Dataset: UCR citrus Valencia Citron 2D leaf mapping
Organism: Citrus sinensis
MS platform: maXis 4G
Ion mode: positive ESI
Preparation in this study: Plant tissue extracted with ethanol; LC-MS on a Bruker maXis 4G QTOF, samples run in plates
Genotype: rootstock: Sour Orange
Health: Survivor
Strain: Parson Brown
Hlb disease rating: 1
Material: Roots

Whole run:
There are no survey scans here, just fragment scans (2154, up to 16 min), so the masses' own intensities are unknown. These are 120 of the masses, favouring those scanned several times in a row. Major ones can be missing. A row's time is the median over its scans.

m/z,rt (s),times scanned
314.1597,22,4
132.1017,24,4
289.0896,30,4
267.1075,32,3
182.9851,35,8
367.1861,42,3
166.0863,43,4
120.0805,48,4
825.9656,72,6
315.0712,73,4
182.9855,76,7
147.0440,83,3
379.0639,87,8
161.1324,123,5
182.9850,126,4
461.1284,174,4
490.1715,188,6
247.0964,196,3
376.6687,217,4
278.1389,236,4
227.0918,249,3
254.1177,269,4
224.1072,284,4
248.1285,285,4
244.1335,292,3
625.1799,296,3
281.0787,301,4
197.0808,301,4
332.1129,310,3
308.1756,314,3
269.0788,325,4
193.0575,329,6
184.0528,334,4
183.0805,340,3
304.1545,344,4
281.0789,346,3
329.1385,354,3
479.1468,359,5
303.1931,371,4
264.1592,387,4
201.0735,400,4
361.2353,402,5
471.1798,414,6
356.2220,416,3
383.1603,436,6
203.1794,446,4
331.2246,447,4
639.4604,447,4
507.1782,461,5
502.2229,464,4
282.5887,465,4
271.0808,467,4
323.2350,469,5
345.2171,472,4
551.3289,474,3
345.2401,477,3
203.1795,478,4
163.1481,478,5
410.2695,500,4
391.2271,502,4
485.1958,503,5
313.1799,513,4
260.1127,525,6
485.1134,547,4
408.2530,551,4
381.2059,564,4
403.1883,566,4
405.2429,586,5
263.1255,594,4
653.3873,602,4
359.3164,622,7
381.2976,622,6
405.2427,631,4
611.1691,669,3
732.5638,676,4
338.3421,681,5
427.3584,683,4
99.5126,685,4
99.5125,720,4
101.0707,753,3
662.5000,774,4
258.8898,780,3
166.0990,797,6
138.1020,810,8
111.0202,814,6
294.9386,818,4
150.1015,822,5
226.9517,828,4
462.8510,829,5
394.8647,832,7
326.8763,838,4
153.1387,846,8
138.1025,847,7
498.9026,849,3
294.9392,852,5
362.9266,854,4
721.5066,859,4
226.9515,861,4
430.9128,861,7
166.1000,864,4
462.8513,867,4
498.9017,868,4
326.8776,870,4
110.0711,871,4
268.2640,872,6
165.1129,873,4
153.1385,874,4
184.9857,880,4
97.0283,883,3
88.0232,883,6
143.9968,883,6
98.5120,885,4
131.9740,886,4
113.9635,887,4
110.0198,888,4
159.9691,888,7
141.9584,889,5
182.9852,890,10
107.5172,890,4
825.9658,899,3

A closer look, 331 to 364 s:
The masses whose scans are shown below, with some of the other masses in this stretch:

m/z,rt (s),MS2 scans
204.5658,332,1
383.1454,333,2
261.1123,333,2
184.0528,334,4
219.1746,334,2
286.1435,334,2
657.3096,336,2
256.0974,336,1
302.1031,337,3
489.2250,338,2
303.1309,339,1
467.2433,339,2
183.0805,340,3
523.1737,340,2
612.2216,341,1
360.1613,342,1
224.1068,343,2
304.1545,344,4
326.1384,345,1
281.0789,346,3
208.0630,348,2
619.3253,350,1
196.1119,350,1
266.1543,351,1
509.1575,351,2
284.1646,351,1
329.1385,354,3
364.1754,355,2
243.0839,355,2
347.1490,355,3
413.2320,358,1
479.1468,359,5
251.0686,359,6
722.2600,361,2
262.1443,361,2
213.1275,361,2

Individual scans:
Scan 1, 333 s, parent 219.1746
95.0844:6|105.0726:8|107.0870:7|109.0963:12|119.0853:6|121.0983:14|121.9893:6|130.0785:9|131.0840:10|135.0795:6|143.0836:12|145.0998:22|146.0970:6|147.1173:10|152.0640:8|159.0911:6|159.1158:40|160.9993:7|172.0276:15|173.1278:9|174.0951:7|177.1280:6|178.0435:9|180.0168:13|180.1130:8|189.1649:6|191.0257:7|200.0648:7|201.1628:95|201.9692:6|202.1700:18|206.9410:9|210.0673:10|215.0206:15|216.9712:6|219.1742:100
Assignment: Composition C15H23O+; not identified further.
Annotated peaks:
219.1742 precursor
201.1628 C15H21+ loss of H2O
189.1649 C14H21+ loss of CH2O
177.1280 C12H17O+ loss of C3H6
159.1158 C12H15+ loss of C3H8O
147.1173 C11H15+ loss of C4H8O
145.0998 C11H13+ loss of C4H10O
135.0795 C9H11O+ loss of C6H12
131.0840 C10H11+ loss of C5H12O
119.0853 C9H11+
107.0870 C8H11+
95.0844 C7H11+

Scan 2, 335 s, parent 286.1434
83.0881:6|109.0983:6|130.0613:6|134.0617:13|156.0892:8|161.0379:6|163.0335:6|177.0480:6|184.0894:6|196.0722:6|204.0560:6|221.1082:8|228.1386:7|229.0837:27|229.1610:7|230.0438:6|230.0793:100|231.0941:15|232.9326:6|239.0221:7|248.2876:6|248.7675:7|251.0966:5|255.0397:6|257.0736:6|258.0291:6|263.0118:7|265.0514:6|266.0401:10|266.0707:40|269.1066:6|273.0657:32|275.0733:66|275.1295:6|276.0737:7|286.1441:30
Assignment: Best ion formula, uncertain: C17H20NO3+. Some main peaks are unassigned, so the spectrum may be mixed.

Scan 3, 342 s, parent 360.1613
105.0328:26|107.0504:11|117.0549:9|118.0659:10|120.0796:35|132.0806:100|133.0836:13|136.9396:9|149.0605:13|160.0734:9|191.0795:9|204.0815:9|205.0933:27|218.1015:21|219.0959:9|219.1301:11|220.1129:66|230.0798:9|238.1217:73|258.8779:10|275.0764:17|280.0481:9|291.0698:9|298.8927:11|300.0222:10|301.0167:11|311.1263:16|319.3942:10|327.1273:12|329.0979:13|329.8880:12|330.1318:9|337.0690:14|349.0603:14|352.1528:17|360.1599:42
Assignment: Tentatively (2,3-diphenylmorpholin-2-yl) benzoate, O=C(OC1(c2ccccc2)OCCNC1c1ccccc1)c1ccccc1 (C23H21NO3, [M+H]+). This scan alone may not settle the call.
Annotated peaks:
360.1599 precursor
238.1217 C16H16NO+
230.0798 C13H12NO3+
220.1129 C16H14N+
204.0815 C15H10N+
149.0605 C9H9O2+
132.0806 C9H10N+
120.0796 C8H10N+
118.0659 C8H8N+
117.0549 C5H9O3+
107.0504 C7H7O+
105.0328 C7H5O+
Structure candidates for C23H21NO3 [M+H]+, most likely first:
(2,3-diphenylmorpholin-2-yl) benzoate, O=C(OC1(c2ccccc2)OCCNC1c1ccccc1)c1ccccc1 (59%)
not listed (41%)

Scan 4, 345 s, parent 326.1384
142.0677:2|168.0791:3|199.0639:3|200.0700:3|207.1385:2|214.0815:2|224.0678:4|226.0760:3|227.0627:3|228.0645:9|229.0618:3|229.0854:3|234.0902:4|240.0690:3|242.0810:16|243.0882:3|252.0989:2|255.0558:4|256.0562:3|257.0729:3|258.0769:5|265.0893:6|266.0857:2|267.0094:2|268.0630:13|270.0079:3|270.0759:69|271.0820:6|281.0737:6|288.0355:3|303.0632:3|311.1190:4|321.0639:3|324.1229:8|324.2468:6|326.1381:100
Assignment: Likely formula C19H19NO4 ([M+H]+, ion C19H20NO4+).
Annotated peaks:
326.1381 precursor
270.0759 C15H12NO4+ loss of C4H8
258.0769 C14H12NO4+ loss of C5H8
242.0810 C14H12NO3+ loss of C5H8O
234.0902 C16H12NO+ loss of C3H8O3
229.0854 C14H13O3+ loss of C5H7NO
228.0645 C13H10NO3+ loss of C6H10O
200.0700 C12H10NO2+
Structure candidates for C19H19NO4 [M+H]+, most likely first:
Glycocitrine-I, CC(C)=CCc1c(O)cc(O)c2c(=O)c3cccc(O)c3n(C)c12 (6%)
Buxifoliadine C, COc1cc2[nH]c3c(O)cccc3c(=O)c2c(O)c1CC=C(C)C (5%)
not listed (89%)

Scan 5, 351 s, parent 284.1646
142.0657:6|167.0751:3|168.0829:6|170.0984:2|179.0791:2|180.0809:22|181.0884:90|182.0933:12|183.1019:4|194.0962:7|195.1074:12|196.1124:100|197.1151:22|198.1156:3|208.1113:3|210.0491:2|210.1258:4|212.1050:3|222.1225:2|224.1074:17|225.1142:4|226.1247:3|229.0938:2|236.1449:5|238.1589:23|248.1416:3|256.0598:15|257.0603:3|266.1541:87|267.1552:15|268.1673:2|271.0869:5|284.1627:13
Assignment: Likely formula C18H21NO2 ([M+H]+, ion C18H22NO2+).
Annotated peaks:
284.1627 precursor
266.1541 C18H20NO+ loss of H2O
238.1589 C17H20N+ loss of CH2O2
236.1449 C17H18N+ loss of CH4O2
224.1074 C15H14NO+ loss of C3H8O
210.1258 C15H16N+ loss of C3H6O2
196.1124 C14H14N+ loss of C4H8O2
194.0962 C14H12N+ loss of C4H10O2
180.0809 C13H10N+
142.0657 C10H8N+

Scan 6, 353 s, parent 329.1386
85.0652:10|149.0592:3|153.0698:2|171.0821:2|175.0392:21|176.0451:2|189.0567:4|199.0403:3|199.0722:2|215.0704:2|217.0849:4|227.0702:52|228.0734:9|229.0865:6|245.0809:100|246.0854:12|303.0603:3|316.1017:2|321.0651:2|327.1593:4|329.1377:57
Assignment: Composition C19H21O5+; not identified further.
Annotated peaks:
329.1377 precursor
245.0809 C14H13O4+ loss of C5H8O
229.0865 C14H13O3+
227.0702 C14H11O3+
175.0392 C10H7O3+
85.0652 C5H9O+
Structure candidates for C19H22O6 [M+H-H2O]+, most likely first:
CC(C)CC(=O)OC1C(O)c2c(ccc3ccc(=O)oc23)OC1(C)C (13%)
not listed (87%)

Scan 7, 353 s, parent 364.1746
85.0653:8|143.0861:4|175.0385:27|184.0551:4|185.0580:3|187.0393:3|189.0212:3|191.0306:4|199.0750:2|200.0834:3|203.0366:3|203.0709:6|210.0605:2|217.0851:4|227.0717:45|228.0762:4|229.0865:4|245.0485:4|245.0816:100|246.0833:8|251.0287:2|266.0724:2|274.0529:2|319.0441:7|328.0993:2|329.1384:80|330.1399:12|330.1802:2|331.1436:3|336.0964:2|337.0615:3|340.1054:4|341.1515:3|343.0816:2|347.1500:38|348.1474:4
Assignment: Tentatively CC(C)CC(=O)OC1C(O)c2c(ccc3ccc(=O)oc23)OC1(C)C or a related isomer (C19H22O6, [M+NH4]+). Likely class: Coumarins and derivatives.
Annotated peaks:
347.1500 C19H23O6+ loss of NH3
329.1384 C19H21O5+ loss of H2O + NH3
245.0816 C14H13O4+
229.0865 C14H13O3+
217.0851 C13H13O3+
203.0709 C12H11O3+
175.0385 C10H7O3+
85.0653 C5H9O+
Structure candidates for C19H22O6 [M+NH4]+, most likely first:
CC(C)CC(=O)OC1C(O)c2c(ccc3ccc(=O)oc23)OC1(C)C (34%)
CC(C)CC(=O)OC1c2c(ccc3ccc(=O)oc23)OC(C)(C)C1O (8%)
CCC(C)C(=O)OC1C(O)c2c(ccc3ccc(=O)oc23)OC1(C)C (6%)
CCC(C)C(=O)OC1c2c(ccc3ccc(=O)oc23)OC(C)(C)C1O (3%)
not listed (49%)

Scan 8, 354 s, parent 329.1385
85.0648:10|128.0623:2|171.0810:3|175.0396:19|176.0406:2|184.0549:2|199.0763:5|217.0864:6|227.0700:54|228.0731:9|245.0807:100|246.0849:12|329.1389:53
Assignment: Comes out with scan 7, and the two masses fit one molecule, C19H22O6, as [M+NH4]+ there and [M+H-H2O]+ here. The ion is then C19H21O5+.
Annotated peaks:
329.1389 precursor
245.0807 C14H13O4+ loss of C5H8O
227.0700 C14H11O3+
217.0864 C13H13O3+
199.0763 C13H11O2+
175.0396 C10H7O3+
85.0648 C5H9O+
Structure candidates for C19H22O6 [M+H-H2O]+, most likely first:
CC(C)CC(=O)OC1C(O)c2c(ccc3ccc(=O)oc23)OC1(C)C (13%)
not listed (87%)

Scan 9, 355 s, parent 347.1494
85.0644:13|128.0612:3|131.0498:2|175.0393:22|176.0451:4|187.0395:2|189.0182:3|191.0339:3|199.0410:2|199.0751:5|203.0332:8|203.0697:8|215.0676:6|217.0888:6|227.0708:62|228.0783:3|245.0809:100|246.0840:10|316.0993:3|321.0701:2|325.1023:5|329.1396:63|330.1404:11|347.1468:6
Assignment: Elutes with scan 7, and together they fit one molecule, C19H22O6, as [M+NH4]+ there and [M+H]+ here. The ion is then C19H23O6+.
Annotated peaks:
347.1468 precursor
329.1396 C19H21O5+ loss of H2O
245.0809 C14H13O4+
227.0708 C14H11O3+
203.0697 C12H11O3+
203.0332 C11H7O4+
199.0751 C13H11O2+
175.0393 C10H7O3+
85.0644 C5H9O+
Structure candidates for C19H22O6 [M+H]+, most likely first:
CC(C)CC(=O)OC1C(O)c2c(ccc3ccc(=O)oc23)OC1(C)C (47%)
CCC(C)C(=O)OC1C(O)c2c(ccc3ccc(=O)oc23)OC1(C)C (8%)
CC(C)CC(=O)OC1c2c(ccc3ccc(=O)oc23)OC(C)(C)C1O (3%)
not listed (42%)

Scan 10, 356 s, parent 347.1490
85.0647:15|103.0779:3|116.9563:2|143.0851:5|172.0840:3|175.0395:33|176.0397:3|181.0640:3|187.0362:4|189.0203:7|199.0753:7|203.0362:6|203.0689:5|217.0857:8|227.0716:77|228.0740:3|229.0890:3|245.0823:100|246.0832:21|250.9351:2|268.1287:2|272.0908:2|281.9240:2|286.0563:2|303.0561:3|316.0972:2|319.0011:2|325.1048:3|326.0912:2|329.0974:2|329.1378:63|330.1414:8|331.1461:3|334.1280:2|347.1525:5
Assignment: Appears at about the same time as scan 7, and the two masses fit one molecule, C19H22O6, as [M+NH4]+ there and [M+H]+ here. The ion is then C19H23O6+.
Annotated peaks:
347.1525 precursor
329.1378 C19H21O5+ loss of H2O
245.0823 C14H13O4+
227.0716 C14H11O3+
217.0857 C13H13O3+
203.0689 C12H11O3+
199.0753 C13H11O2+
175.0395 C10H7O3+
143.0851 C11H11+
85.0647 C5H9O+
Structure candidates for C19H22O6 [M+H]+, most likely first:
CC(C)CC(=O)OC1C(O)c2c(ccc3ccc(=O)oc23)OC1(C)C (47%)
CCC(C)C(=O)OC1C(O)c2c(ccc3ccc(=O)oc23)OC1(C)C (8%)
CC(C)CC(=O)OC1c2c(ccc3ccc(=O)oc23)OC(C)(C)C1O (3%)
not listed (42%)

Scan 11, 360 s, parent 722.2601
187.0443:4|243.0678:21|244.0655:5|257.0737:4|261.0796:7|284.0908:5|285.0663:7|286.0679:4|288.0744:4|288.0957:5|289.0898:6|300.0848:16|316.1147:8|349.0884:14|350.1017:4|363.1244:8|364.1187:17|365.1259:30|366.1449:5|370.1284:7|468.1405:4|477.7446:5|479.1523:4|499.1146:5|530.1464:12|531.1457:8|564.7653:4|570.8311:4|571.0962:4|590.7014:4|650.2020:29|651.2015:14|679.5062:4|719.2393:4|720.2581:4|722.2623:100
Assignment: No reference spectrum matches. Formula candidates: C41H40NO11+, score 0.16.

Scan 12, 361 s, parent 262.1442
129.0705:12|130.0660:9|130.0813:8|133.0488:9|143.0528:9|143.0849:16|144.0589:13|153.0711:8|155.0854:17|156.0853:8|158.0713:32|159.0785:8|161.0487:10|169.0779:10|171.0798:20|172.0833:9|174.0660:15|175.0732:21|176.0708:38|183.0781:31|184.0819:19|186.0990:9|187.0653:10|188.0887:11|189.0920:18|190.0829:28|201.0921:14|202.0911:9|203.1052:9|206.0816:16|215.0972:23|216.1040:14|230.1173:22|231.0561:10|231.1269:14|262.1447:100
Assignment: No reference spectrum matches. No formula scored well. Neutral losses: CH4O to 230.1173, C2H6O to 216.1040, C4H8 to 206.0816, C3H9NO2 to 171.0798. Fragments with one fitting formula: 155.0854 C12H11+, 130.0660 C9H8N+, 129.0705 C10H9+.

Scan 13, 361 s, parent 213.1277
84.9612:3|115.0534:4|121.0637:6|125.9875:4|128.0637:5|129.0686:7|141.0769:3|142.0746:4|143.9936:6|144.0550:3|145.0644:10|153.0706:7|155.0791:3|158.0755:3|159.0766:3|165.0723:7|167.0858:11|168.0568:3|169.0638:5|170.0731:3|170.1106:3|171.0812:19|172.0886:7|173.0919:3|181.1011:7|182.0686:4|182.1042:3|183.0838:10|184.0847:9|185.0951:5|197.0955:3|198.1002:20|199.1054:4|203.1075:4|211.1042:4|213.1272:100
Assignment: Composition C15H17O+; not identified further.

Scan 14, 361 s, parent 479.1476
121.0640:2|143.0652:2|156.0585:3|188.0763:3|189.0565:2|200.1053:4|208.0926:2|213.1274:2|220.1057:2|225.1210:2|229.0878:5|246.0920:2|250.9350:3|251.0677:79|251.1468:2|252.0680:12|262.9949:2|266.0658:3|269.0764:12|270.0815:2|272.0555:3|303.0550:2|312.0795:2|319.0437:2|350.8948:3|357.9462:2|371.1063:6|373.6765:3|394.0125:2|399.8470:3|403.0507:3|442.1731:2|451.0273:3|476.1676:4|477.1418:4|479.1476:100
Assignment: Composition C28H24NaO6+; not identified further. This scan alone may not settle the call.
Annotated peaks:
479.1476 precursor
269.0764 C14H14NaO4+
251.0677 C14H12NaO3+
229.0878 C14H13O3+

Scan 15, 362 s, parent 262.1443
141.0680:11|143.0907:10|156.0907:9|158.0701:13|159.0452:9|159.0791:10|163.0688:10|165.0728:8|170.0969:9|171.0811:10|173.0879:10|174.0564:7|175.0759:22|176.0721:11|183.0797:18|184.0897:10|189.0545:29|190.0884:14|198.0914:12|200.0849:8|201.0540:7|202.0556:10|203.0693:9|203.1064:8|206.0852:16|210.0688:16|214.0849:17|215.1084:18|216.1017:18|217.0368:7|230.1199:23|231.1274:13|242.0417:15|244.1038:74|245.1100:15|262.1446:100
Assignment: Best ion formula, uncertain: C15H20NO3+.

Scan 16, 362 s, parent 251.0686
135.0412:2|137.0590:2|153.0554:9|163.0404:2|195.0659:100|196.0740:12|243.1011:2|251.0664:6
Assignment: Best ion formula, uncertain: C14H12NaO3+. Another ion of the same compound would help confirm this. Some main peaks are unassigned, so the spectrum may be mixed.

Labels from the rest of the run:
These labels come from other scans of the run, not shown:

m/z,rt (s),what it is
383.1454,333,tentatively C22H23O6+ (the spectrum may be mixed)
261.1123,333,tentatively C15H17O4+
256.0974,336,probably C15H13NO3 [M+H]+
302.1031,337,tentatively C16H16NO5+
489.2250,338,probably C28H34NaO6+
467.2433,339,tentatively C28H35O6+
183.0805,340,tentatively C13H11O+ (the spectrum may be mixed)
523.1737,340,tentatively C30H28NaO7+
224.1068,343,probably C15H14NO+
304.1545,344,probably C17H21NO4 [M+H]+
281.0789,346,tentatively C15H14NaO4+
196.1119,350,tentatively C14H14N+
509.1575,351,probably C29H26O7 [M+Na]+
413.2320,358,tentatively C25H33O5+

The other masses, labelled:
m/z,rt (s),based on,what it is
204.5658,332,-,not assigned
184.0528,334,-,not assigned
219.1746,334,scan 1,C15H23O+
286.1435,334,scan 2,tentatively C17H20NO3+ (the spectrum may be mixed)
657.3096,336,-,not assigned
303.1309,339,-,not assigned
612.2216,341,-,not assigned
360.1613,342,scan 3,"tentatively (2,3-diphenylmorpholin-2-yl) benzoate, C23H21NO3 [M+H]+"
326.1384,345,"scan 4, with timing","probably C19H19NO4 [M+H]+, though it may just be [M+Na]+ of the molecule that gives 304.1545 (C17H21NO4)"
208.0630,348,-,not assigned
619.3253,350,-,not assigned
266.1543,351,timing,probably [M+H-H2O]+ of the molecule that gives 284.1646 (C18H21NO2)
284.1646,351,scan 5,probably C18H21NO2 [M+H]+
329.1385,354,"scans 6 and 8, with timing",probably [M+H-H2O]+ of the molecule that gives 364.1754 (C19H22O6)
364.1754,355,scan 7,"tentatively CC(C)CC(=O)OC1C(O)c2c(ccc3ccc(=O)oc23)OC1(C)C or an isomer, C19H22O6 [M+NH4]+"
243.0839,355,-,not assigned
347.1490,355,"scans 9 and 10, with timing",probably [M+H]+ of the molecule that gives 364.1754 (C19H22O6)
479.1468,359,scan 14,probably C28H24NaO6+
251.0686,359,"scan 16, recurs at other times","tentatively C14H12NaO3+ (the spectrum may be mixed) (perhaps background, or a peak's tail)"
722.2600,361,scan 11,not assigned
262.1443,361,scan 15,tentatively C15H20NO3+
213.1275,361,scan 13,probably C15H17O+

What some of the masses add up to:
- At 351 s, 2 masses probably come from one molecule, C18H21NO2: 284.1646 [M+H]+ and 266.1543 [M+H-H2O]+.
- At 355 s, 3 masses probably come from one molecule, tentatively CC(C)CC(=O)OC1C(O)c2c(ccc3ccc(=O)oc23)OC1(C)C or an isomer (C19H22O6): 364.1754 [M+NH4]+, 347.1490 [M+H]+ and 329.1385 [M+H-H2O]+.